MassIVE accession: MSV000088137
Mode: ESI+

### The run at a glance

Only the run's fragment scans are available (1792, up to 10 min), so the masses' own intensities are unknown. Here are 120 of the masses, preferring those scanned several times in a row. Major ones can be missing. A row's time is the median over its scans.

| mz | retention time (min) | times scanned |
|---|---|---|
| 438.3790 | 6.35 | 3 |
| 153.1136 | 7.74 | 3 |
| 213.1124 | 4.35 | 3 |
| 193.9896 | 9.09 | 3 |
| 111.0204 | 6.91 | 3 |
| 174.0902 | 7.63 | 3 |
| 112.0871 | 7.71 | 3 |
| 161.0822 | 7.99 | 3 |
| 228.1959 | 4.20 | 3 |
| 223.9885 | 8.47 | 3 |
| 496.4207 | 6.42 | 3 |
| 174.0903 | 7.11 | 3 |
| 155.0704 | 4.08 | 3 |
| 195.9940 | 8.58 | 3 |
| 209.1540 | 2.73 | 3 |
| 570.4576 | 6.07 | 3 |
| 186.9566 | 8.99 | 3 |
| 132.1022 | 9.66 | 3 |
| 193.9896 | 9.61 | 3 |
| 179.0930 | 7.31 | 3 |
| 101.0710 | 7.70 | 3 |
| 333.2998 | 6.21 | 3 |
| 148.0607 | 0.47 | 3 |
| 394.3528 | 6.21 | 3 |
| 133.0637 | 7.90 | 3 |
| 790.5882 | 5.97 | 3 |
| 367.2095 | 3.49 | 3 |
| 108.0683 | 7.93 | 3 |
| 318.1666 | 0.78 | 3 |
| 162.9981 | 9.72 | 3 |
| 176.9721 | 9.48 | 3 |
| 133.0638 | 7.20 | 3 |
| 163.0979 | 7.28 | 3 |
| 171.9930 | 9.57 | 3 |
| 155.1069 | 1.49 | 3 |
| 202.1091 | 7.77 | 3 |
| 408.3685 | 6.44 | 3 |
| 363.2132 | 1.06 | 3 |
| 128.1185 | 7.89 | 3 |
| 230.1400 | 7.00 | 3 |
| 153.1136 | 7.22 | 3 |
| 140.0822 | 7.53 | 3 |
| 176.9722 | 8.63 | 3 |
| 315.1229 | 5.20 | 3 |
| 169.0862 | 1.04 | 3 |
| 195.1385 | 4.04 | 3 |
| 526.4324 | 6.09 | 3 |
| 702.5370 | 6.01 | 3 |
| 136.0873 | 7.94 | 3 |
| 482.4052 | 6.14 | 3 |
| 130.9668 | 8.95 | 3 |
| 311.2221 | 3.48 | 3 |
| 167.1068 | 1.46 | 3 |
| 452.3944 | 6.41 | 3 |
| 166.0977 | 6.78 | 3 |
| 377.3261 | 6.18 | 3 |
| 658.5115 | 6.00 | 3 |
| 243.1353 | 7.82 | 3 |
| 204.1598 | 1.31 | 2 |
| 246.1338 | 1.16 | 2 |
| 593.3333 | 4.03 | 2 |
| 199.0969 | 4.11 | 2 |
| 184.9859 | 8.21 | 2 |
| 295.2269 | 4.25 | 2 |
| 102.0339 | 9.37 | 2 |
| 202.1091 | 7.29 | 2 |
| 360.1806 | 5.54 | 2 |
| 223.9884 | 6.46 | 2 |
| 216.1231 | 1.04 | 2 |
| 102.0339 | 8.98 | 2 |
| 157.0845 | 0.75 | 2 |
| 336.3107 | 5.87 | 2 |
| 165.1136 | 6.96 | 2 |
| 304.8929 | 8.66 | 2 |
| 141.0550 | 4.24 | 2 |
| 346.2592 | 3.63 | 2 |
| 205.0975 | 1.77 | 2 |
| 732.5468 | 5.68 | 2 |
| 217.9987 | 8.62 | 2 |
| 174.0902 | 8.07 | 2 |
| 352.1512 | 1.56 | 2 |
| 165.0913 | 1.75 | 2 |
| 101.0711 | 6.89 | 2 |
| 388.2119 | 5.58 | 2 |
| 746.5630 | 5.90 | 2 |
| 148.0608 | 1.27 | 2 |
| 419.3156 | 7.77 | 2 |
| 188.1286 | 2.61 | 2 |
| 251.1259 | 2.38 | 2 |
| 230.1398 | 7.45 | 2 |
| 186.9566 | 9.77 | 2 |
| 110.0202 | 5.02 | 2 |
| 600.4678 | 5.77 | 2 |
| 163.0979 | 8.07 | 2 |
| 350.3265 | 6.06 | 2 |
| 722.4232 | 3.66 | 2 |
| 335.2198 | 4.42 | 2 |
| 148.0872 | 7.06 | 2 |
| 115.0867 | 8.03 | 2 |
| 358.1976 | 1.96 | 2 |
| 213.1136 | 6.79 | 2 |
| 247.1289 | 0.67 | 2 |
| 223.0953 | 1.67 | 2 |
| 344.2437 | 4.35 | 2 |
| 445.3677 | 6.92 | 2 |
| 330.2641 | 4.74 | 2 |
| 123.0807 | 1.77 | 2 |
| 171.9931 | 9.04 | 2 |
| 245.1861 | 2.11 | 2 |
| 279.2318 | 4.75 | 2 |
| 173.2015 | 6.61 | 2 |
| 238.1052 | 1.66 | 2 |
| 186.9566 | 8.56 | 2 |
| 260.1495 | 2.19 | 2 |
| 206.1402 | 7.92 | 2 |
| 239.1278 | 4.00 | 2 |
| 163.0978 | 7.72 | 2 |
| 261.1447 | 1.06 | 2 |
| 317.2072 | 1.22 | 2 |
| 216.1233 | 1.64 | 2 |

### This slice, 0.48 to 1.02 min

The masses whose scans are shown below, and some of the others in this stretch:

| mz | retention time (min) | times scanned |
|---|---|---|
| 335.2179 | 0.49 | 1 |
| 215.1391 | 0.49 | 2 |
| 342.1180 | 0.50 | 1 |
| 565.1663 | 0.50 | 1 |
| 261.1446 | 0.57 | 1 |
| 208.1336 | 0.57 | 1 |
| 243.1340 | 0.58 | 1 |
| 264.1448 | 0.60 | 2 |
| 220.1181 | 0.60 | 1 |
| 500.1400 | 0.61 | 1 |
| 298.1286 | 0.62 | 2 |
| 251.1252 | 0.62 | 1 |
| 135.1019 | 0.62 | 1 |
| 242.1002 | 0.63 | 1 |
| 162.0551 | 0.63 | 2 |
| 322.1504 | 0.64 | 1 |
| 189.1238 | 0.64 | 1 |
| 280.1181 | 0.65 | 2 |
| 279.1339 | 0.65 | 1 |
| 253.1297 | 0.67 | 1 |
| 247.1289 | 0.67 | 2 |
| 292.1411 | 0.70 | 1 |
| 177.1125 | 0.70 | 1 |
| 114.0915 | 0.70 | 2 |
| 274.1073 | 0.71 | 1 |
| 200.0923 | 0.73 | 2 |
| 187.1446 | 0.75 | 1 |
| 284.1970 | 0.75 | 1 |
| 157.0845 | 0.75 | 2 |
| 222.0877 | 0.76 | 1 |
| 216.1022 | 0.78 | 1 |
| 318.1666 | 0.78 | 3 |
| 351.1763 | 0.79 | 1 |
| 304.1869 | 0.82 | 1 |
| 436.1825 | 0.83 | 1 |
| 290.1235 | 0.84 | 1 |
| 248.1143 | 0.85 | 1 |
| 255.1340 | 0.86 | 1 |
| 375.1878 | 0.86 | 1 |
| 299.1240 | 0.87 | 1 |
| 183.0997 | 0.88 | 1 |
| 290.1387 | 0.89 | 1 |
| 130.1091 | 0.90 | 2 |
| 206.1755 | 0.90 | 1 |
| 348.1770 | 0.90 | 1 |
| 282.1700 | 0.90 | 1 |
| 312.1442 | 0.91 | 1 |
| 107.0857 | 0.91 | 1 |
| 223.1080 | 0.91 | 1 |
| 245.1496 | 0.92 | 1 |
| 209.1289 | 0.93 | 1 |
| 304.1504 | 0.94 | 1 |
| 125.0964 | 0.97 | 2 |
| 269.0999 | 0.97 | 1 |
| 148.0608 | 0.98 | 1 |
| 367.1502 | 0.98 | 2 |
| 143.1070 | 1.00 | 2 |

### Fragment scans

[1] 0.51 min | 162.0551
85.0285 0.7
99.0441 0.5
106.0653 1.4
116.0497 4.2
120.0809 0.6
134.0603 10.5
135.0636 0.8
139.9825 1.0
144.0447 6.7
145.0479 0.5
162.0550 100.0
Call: Likely formula C9H7NO2 ([M+H]+, ion C9H8NO2+). Confidence 0.87.
Fragment ions:
  162.0550: C9H8NO2+ precursor
  144.0447: C9H6NO+ loss of H2O
  134.0603: C8H8NO+ loss of CO
  116.0497: C8H6N+ loss of CH2O2
  106.0653: C7H8N+ loss of C2O2
  85.0285: C4H5O2+ loss of C5H3N

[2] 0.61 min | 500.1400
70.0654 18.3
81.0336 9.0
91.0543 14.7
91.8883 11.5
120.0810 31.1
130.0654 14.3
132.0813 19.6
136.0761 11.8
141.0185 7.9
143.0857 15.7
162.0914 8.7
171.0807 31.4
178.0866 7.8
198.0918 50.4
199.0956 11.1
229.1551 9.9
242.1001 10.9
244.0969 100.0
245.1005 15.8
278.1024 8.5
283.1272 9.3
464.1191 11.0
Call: Likely formula C21H25NO13 ([M+H]+, ion C21H26NO13+). Confidence 0.71.
Fragment ions:
  464.1191: C21H22NO11+ loss of 2 H2O
  278.1024: C14H16NO5+
  244.0969: C14H14NO3+
  198.0918: C13H12NO+
  178.0866: C10H12NO2+
  171.0807: C12H11O+
  162.0914: C10H12NO+
  143.0857: C11H11+
  141.0185: C6H5O4+
  136.0761: C8H10NO+
  132.0813: C9H10N+
  130.0654: C9H8N+
  120.0810: C8H10N+
  91.0543: C7H7+
  81.0336: C5H5O+
  70.0654: C4H8N+

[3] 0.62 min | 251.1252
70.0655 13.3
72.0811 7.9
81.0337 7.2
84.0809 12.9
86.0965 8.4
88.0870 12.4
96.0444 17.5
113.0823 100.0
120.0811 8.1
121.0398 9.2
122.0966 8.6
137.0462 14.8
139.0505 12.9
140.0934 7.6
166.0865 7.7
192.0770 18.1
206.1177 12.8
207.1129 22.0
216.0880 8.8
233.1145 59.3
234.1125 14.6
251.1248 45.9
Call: Ion formula probably C10H15N6O2+. Confidence 0.65.
Fragment ions:
  251.1248: C10H15N6O2+ precursor
  233.1145: C10H13N6O+ loss of H2O
  216.0880: C10H10N5O+ loss of H2O + NH3
  192.0770: C9H10N3O2+ loss of CH5N3
  140.0934: C5H10N5+
  139.0505: C6H7N2O2+
  137.0462: C5H5N4O+
  121.0398: C6H5N2O+
  113.0823: C4H9N4+
  96.0444: C5H6NO+
  88.0870: C3H10N3+
  86.0965: C5H12N+
  84.0809: C5H10N+
  81.0337: C5H5O+
  72.0811: C4H10N+
  70.0655: C4H8N+

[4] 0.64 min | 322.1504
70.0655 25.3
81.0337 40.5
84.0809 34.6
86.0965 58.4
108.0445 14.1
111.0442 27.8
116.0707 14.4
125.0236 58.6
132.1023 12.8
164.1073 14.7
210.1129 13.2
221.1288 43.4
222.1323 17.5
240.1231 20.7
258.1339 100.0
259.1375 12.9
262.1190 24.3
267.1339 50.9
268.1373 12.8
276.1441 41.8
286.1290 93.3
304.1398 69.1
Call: Likely formula C13H23NO8 ([M+H]+, ion C13H24NO8+). Confidence 0.96. Class: Carboxylic acids and derivatives.
Fragment ions:
  304.1398: C13H22NO7+ loss of H2O
  286.1290: C13H20NO6+ loss of 2 H2O
  276.1441: C12H22NO6+ loss of CH2O2
  258.1339: C12H20NO5+ loss of CH2O2 + H2O
  240.1231: C12H18NO4+
  210.1129: C11H16NO3+
  164.1073: C10H14NO+
  132.1023: C6H14NO2+
  125.0236: C6H5O3+
  116.0707: C5H10NO2+
  111.0442: C6H7O2+
  108.0445: C6H6NO+
  86.0965: C5H12N+
  84.0809: C5H10N+
  81.0337: C5H5O+
  70.0655: C4H8N+

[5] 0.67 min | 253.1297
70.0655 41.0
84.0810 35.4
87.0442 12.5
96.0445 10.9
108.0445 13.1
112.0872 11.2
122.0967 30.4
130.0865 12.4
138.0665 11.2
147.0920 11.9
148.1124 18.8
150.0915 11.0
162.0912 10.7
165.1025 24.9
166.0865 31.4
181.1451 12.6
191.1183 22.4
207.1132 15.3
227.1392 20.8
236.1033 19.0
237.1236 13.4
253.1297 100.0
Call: Likely formula C11H16N4O3 ([M+H]+, ion C11H17N4O3+). Confidence 0.82. Class: Carboxylic acids and derivatives.
Fragment ions:
  253.1297: C11H17N4O3+ precursor
  236.1033: C11H14N3O3+ loss of NH3
  181.1451: C9H17N4+ loss of C2O3
  166.0865: C9H12NO2+ loss of C2H5N3O
  165.1025: C9H13N2O+ loss of C2H4N2O2
  162.0912: C10H12NO+ loss of CH5N3O2
  150.0915: C9H12NO+
  148.1124: C10H14N+
  147.0920: C9H11N2+
  138.0665: C6H8N3O+
  130.0865: C6H12NO2+
  122.0967: C8H12N+
  112.0872: C5H10N3+
  108.0445: C6H6NO+
  96.0445: C5H6NO+
  87.0442: C4H7O2+
  84.0810: C5H10N+
  70.0655: C4H8N+

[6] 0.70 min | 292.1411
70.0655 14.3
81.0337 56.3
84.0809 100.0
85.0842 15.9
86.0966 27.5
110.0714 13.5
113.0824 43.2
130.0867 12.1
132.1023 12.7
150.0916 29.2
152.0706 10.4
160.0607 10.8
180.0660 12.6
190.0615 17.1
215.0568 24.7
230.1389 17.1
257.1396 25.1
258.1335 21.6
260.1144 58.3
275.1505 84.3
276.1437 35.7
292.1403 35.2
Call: Losses from the precursor: CH4O to 260.1144. Low-mass fragments fit 160.0607 C6H10NO4+, 150.0916 C9H12NO+, 132.1023 C6H14NO2+, 130.0867 C6H12NO2+, 113.0824 C4H9N4+, 110.0714 C5H8N3+, 86.0966 C5H12N+, 84.0809 C5H10N+, 81.0337 C5H5O+, 70.0655 C4H8N+.

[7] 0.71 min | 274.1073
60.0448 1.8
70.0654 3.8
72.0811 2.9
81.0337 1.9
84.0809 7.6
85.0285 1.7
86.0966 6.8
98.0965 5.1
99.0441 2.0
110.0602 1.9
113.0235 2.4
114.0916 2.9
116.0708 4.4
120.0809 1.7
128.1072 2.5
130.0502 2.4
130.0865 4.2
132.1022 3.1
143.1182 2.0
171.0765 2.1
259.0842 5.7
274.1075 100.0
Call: Ion formula probably C15H16NO4+. Confidence 0.53.
Fragment ions:
  274.1075: C15H16NO4+ precursor
  259.0842: C14H13NO4+•
  130.0502: C5H8NO3+
  120.0809: C8H10N+
  116.0708: C5H10NO2+
  113.0235: C5H5O3+
  110.0602: C6H8NO+
  99.0441: C5H7O2+
  85.0285: C4H5O2+
  84.0809: C5H10N+
  81.0337: C5H5O+
  72.0811: C4H10N+
  70.0654: C4H8N+
  60.0448: C2H6NO+

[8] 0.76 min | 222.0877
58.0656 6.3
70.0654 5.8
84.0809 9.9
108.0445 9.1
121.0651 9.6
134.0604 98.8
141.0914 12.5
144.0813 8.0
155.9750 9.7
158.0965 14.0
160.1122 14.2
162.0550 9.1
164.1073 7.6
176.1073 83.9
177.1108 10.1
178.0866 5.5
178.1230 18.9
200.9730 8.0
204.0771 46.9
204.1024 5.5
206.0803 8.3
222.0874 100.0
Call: Ion formula probably C10H12N3O3+.

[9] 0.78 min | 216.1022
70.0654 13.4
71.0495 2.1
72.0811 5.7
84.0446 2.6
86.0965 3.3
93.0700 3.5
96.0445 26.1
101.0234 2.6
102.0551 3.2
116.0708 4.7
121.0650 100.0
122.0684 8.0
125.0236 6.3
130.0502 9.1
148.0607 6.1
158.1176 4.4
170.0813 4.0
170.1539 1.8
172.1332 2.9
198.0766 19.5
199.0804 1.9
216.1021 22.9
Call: The ion is C13H14NO2+. Confidence 1.00.
Fragment ions:
  216.1021: C13H14NO2+ precursor
  121.0650: C8H9O+ loss of C5H5NO
  116.0708: C5H10NO2+
  96.0445: C5H6NO+
  70.0654: C4H8N+

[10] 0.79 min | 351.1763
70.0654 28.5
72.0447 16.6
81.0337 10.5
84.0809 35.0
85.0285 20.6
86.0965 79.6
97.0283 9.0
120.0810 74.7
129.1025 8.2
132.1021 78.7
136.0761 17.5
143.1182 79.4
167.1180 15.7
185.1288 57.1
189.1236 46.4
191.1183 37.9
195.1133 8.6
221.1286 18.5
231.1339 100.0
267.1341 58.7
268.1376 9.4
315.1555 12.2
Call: Likely formula C14H26N2O8 ([M+H]+, ion C14H27N2O8+). Confidence 0.97. Class: Carboxylic acids and derivatives.
Fragment ions:
  315.1555: C14H23N2O6+ loss of 2 H2O
  267.1341: C13H19N2O4+
  231.1339: C10H19N2O4+
  221.1286: C12H17N2O2+
  191.1183: C11H15N2O+
  189.1236: C8H17N2O3+
  185.1288: C9H17N2O2+
  167.1180: C9H15N2O+
  143.1182: C7H15N2O+
  136.0761: C8H10NO+
  132.1021: C6H14NO2+
  129.1025: C6H13N2O+
  120.0810: C8H10N+
  97.0283: C5H5O2+
  86.0965: C5H12N+
  85.0285: C4H5O2+
  84.0809: C5H10N+
  81.0337: C5H5O+
  72.0447: C3H6NO+
  70.0654: C4H8N+

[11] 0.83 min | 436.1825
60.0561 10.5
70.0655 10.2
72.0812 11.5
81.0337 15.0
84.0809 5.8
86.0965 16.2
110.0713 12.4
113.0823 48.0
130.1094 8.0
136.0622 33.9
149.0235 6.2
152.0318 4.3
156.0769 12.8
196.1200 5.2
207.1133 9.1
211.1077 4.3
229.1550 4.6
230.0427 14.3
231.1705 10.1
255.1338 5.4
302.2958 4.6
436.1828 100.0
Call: Candidate ion formulas, none certain: C19H26N5O7+ 0.17. Low-mass fragments fit 156.0769 C6H10N3O2+, 136.0622 C5H6N5+, 113.0823 C4H9N4+, 110.0713 C5H8N3+, 86.0965 C5H12N+, 84.0809 C5H10N+, 81.0337 C5H5O+, 72.0812 C4H10N+, 70.0655 C4H8N+.

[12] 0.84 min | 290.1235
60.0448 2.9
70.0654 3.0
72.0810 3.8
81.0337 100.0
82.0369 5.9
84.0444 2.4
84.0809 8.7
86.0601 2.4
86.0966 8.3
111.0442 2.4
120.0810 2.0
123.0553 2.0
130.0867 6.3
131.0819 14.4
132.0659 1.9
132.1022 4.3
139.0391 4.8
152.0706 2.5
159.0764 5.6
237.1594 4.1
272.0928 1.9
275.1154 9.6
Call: Likely formula C12H16O7 ([M+NH4]+, ion C12H20NO7+). Confidence 0.71.
Fragment ions:
  139.0391: C7H7O3+
  81.0337: C5H5O+

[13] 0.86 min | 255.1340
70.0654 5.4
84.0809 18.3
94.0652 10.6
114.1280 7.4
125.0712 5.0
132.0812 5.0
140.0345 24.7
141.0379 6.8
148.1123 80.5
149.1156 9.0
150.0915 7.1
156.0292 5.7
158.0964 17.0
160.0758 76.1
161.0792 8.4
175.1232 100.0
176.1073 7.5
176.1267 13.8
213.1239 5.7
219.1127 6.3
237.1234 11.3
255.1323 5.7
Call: [M+H]+ of C12H18N2O4; a weak lead is pyrraline, NC(CCCCn1c(C=O)ccc1CO)C(=O)O or something close to it. Confidence 0.57.
Fragment ions:
  255.1323: C12H19N2O4+ precursor
  237.1234: C12H17N2O3+ loss of H2O
  219.1127: C12H15N2O2+ loss of 2 H2O
  213.1239: C10H17N2O3+ loss of C2H2O
  176.1073: C11H14NO+ loss of CH5NO3
  175.1232: C11H15N2+ loss of CH4O4
  160.0758: C10H10NO+
  158.0964: C11H12N+
  156.0292: C6H6NO4+ loss of C6H13N
  150.0915: C9H12NO+
  148.1123: C10H14N+
  140.0345: C6H6NO3+
  132.0812: C9H10N+
  125.0712: C6H9N2O+
  114.1280: C7H16N+
  94.0652: C6H8N+
  84.0809: C5H10N+
  70.0654: C4H8N+
Possible structures for C12H18N2O4 [M+H]+ (probability):
  pyrraline, NC(CCCCn1c(C=O)ccc1CO)C(=O)O: 31%
  CCCCC(N)(C(=O)O)n1c(C=O)ccc1CO: 12%
  other: 57%

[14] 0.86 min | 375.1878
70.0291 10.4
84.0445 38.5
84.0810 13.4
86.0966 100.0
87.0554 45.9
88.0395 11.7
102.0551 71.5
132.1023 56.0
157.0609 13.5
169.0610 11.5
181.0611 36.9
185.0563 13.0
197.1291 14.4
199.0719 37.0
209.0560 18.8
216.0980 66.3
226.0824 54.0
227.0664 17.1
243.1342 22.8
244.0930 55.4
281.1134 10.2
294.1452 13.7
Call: [M+H]+ of C15H26N4O7; a weak lead is Asn-Glu-Ile, CCC(C)C(NC(=O)C(CCC(=O)O)NC(=O)C(N)CC(N)=O)C(=O)O or something close to it. Confidence 0.52. Class: Polypeptides.
Fragment ions:
  294.1452: C14H20N3O4+
  281.1134: C13H17N2O5+
  244.0930: C9H14N3O5+
  243.1342: C11H19N2O4+
  227.0664: C9H11N2O5+
  226.0824: C9H12N3O4+
  216.0980: C8H14N3O4+
  199.0719: C8H11N2O4+
  197.1291: C10H17N2O2+
  185.0563: C7H9N2O4+
  181.0611: C8H9N2O3+
  169.0610: C7H9N2O3+
  157.0609: C6H9N2O3+
  132.1023: C6H14NO2+
  102.0551: C4H8NO2+
  88.0395: C3H6NO2+
  87.0554: C3H7N2O+
  86.0966: C5H12N+
  84.0810: C5H10N+
  84.0445: C4H6NO+
  70.0291: C3H4NO+
Possible structures for C15H26N4O7 [M+H]+ (probability):
  Asn-Glu-Ile, CCC(C)C(NC(=O)C(CCC(=O)O)NC(=O)C(N)CC(N)=O)C(=O)O: 34%
  Asn-Glu-Leu, CC(C)CC(NC(=O)C(CCC(=O)O)NC(=O)C(N)CC(N)=O)C(=O)O: 3%
  other: 63%

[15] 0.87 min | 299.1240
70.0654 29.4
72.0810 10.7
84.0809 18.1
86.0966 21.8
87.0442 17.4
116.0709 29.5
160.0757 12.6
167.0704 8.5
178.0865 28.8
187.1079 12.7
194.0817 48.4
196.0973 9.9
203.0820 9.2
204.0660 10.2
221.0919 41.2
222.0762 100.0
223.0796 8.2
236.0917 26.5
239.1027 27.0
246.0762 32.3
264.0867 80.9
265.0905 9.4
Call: Ion formula probably C13H19N2O6+. Confidence 0.74.
Fragment ions:
  264.0867: C13H14NO5+ loss of H2O + NH3
  246.0762: C13H12NO4+ loss of 2 H2O + NH3
  239.1027: C11H15N2O4+ loss of C2H4O2
  236.0917: C12H14NO4+ loss of CH5NO2
  222.0762: C11H12NO4+ loss of C2H7NO2
  221.0919: C11H13N2O3+ loss of C2H6O3
  204.0660: C11H10NO3+
  203.0820: C11H11N2O2+
  196.0973: C10H14NO3+
  194.0817: C10H12NO3+
  187.1079: C8H15N2O3+
  178.0865: C10H12NO2+
  167.0704: C9H11O3+
  160.0757: C10H10NO+
  116.0709: C5H10NO2+
  87.0442: C4H7O2+
  86.0966: C5H12N+
  84.0809: C5H10N+
  72.0810: C4H10N+
  70.0654: C4H8N+
Possible structures for C13H15NO6 [M+NH4]+ (probability):
  O=C(O)CCc1cc(O)c2n(c1=O)C(C(=O)O)CCC2: 16%
  other: 84%

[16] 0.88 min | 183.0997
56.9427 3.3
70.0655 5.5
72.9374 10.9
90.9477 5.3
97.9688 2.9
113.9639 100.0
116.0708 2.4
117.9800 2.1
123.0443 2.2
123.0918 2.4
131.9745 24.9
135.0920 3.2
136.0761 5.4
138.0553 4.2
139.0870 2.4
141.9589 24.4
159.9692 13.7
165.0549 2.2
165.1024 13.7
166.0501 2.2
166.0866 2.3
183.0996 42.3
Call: Likely inorganic or metal-containing ion. Confidence 0.80.

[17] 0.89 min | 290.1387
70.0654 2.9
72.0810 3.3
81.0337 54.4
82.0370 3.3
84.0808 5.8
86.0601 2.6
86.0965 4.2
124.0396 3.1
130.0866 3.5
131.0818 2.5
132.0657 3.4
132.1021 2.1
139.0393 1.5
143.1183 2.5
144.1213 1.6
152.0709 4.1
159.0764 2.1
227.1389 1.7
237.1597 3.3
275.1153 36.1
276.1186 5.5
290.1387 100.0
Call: Ion formula probably C16H20NO4+. Confidence 0.81.
Fragment ions:
  290.1387: C16H20NO4+ precursor
  275.1153: C15H17NO4+•
  152.0709: C8H10NO2+
  132.0657: C5H10NO3+
  130.0866: C6H12NO2+
  124.0396: C6H6NO2+
  86.0965: C5H12N+
  86.0601: C4H8NO+
  84.0808: C5H10N+
  81.0337: C5H5O+
  72.0810: C4H10N+
  70.0654: C4H8N+

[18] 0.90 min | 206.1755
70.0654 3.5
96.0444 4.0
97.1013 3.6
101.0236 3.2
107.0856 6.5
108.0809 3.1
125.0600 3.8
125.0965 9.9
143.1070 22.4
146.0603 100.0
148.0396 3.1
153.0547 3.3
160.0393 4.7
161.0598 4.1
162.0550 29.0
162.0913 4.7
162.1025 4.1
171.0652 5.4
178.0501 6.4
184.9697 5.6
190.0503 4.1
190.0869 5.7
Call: The ion is C10H24NO3+. Much of the strong signal is not assigned to this ion.

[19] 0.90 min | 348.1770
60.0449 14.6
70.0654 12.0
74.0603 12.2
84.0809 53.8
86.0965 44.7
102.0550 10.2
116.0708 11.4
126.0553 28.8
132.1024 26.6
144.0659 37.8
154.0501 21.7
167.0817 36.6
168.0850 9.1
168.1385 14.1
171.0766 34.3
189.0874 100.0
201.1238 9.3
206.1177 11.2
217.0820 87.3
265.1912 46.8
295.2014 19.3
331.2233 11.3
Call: Likely formula C14H25N3O7 ([M+H]+, ion C14H26N3O7+). Confidence 0.90.
Fragment ions:
  217.0820: C8H13N2O5+
  206.1177: C12H16NO2+
  201.1238: C9H17N2O3+
  189.0874: C7H13N2O4+
  171.0766: C7H11N2O3+
  168.1385: C10H18NO+
  167.0817: C8H11N2O2+
  154.0501: C7H8NO3+
  144.0659: C6H10NO3+
  132.1024: C6H14NO2+
  126.0553: C6H8NO2+
  116.0708: C5H10NO2+
  102.0550: C4H8NO2+
  86.0965: C5H12N+
  84.0809: C5H10N+
  74.0603: C3H8NO+
  70.0654: C4H8N+
  60.0449: C2H6NO+
Possible structures for C14H25N3O7 [M+H]+ (probability):
  Ser-Glu-Leu, CC(C)CC(NC(=O)C(CCC(=O)O)NC(=O)C(N)CO)C(=O)O: 24%
  Ser-Glu-Ile, CCC(C)C(NC(=O)C(CCC(=O)O)NC(=O)C(N)CO)C(=O)O: 7%
  other: 69%

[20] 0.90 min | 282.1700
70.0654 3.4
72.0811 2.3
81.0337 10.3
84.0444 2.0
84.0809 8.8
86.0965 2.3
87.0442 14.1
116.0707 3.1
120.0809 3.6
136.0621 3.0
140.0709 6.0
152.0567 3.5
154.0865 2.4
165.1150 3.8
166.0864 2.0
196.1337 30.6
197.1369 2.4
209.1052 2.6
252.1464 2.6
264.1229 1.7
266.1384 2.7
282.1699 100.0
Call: Ion formula probably C15H24NO4+. Confidence 0.76.
Fragment ions:
  282.1699: C15H24NO4+ precursor
  266.1384: C14H20NO4+ loss of CH4
  196.1337: C11H18NO2+ loss of C4H6O2
  166.0864: C9H12NO2+
  165.1150: C10H15NO+•
  154.0865: C8H12NO2+
  140.0709: C7H10NO2+
  120.0809: C8H10N+
  116.0707: C5H10NO2+
  87.0442: C4H7O2+
  86.0965: C5H12N+
  84.0809: C5H10N+
  84.0444: C4H6NO+
  81.0337: C5H5O+
  72.0811: C4H10N+
  70.0654: C4H8N+

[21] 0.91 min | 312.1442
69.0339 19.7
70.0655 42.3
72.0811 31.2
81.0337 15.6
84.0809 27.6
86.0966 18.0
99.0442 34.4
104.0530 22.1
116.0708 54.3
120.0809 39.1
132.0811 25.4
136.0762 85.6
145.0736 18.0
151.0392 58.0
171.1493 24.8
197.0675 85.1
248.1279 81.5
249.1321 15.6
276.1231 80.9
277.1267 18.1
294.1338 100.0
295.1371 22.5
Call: Likely formula C15H21NO6 ([M+H]+, ion C15H22NO6+). Confidence 0.91.
Fragment ions:
  294.1338: C15H20NO5+ loss of H2O
  276.1231: C15H18NO4+ loss of 2 H2O
  248.1279: C14H18NO3+ loss of CH2O2 + H2O
  151.0392: C8H7O3+
  136.0762: C8H10NO+
  132.0811: C9H10N+
  120.0809: C8H10N+
  116.0708: C5H10NO2+
  99.0442: C5H7O2+
  86.0966: C5H12N+
  84.0809: C5H10N+
  81.0337: C5H5O+
  72.0811: C4H10N+
  70.0655: C4H8N+
  69.0339: C4H5O+

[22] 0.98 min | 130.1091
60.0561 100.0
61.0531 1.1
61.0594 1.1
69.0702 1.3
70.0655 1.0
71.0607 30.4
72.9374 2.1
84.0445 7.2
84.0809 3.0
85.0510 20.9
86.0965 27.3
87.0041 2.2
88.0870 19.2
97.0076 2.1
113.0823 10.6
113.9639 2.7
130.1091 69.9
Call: Likely formula C4H11N5 ([M+H]+, ion C4H12N5+). Confidence 0.99. Class: Organonitrogen compounds.
Fragment ions:
  130.1091: C4H12N5+ precursor
  113.0823: C4H9N4+ loss of NH3
  88.0870: C3H10N3+ loss of CH2N2
  71.0607: C3H7N2+ loss of CH5N3

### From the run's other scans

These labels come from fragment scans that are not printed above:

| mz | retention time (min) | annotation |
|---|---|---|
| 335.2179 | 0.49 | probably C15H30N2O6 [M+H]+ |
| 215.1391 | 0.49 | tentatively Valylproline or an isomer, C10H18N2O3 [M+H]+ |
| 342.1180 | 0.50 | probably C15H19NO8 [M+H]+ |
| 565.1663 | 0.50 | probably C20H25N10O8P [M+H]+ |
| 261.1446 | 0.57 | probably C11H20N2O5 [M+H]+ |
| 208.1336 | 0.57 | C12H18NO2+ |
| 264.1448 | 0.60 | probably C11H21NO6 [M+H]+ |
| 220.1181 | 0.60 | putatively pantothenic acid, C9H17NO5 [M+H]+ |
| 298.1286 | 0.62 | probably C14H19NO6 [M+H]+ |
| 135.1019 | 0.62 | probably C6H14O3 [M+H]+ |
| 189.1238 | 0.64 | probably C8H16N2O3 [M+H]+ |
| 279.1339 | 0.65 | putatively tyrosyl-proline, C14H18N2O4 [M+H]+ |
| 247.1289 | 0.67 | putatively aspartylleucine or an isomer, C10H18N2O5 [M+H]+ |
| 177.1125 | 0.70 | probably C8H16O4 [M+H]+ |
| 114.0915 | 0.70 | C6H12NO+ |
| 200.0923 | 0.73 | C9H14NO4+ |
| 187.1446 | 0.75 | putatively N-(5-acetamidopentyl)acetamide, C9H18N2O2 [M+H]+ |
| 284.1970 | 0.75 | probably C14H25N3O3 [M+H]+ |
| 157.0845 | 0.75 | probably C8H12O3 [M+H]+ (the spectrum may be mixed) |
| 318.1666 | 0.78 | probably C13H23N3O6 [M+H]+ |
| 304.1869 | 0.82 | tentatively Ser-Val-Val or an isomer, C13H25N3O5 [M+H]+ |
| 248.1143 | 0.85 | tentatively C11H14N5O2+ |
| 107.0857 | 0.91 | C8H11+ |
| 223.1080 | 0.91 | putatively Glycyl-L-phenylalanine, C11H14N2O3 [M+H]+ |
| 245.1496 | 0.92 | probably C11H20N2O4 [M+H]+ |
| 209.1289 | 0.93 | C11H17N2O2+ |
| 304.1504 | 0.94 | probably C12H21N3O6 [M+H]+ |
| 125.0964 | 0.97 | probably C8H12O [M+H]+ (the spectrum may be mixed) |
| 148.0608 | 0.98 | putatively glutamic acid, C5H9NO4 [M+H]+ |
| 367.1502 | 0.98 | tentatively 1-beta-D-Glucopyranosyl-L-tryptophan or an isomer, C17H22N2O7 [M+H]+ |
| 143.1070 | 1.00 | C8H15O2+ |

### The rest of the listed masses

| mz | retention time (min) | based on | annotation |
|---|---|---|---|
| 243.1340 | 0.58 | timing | probably [M+H-H2O]+ of the molecule that gives 261.1446 (C11H20N2O5) |
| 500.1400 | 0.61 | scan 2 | probably C21H25NO13 [M+H]+ |
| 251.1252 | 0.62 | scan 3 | tentatively C10H15N6O2+ |
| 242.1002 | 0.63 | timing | probably [M+Na]+ of the molecule that gives 220.1181 (putatively pantothenic acid) |
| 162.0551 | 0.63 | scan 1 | probably C9H7NO2 [M+H]+ |
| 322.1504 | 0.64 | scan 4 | probably C13H23NO8 [M+H]+ |
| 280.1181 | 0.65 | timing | probably [M+H-H2O]+ of the molecule that gives 298.1286 (C14H19NO6) |
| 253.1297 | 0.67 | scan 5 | probably C11H16N4O3 [M+H]+ |
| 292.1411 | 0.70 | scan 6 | unassigned |
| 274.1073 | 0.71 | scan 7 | tentatively C15H16NO4+ |
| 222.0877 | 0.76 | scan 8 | tentatively C10H12N3O3+ |
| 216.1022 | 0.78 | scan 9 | C13H14NO2+ |
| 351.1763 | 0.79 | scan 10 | probably C14H26N2O8 [M+H]+ |
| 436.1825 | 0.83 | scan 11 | unassigned |
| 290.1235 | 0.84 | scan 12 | probably C12H16O7 [M+NH4]+ |
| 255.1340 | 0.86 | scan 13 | tentatively pyrraline or an isomer, C12H18N2O4 [M+H]+ |
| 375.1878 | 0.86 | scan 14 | tentatively Asn-Glu-Ile or an isomer, C15H26N4O7 [M+H]+ |
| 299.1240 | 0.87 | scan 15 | tentatively C13H19N2O6+ |
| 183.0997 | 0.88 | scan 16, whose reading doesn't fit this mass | unassigned |
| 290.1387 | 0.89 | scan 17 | tentatively C16H20NO4+ |
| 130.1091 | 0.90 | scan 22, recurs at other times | probably C4H11N5 [M+H]+ (perhaps background, or a peak's tail) |
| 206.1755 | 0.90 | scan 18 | probably C10H24NO3+ (the spectrum may be mixed) |
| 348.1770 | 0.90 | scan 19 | probably C14H25N3O7 [M+H]+ |
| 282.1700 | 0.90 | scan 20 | tentatively C15H24NO4+ |
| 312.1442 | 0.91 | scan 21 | probably C15H21NO6 [M+H]+ |
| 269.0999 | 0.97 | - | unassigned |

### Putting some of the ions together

- At 0.57 min, 2 masses probably come from one molecule, C11H20N2O5: 261.1446 [M+H]+ and 243.1340 [M+H-H2O]+.
- At 0.60 min, 2 masses probably come from one molecule, putatively pantothenic acid (C9H17NO5): 220.1181 [M+H]+ and 242.1002 [M+Na]+.
- At 0.62 min, 2 masses probably come from one molecule, C14H19NO6: 298.1286 [M+H]+ and 280.1181 [M+H-H2O]+.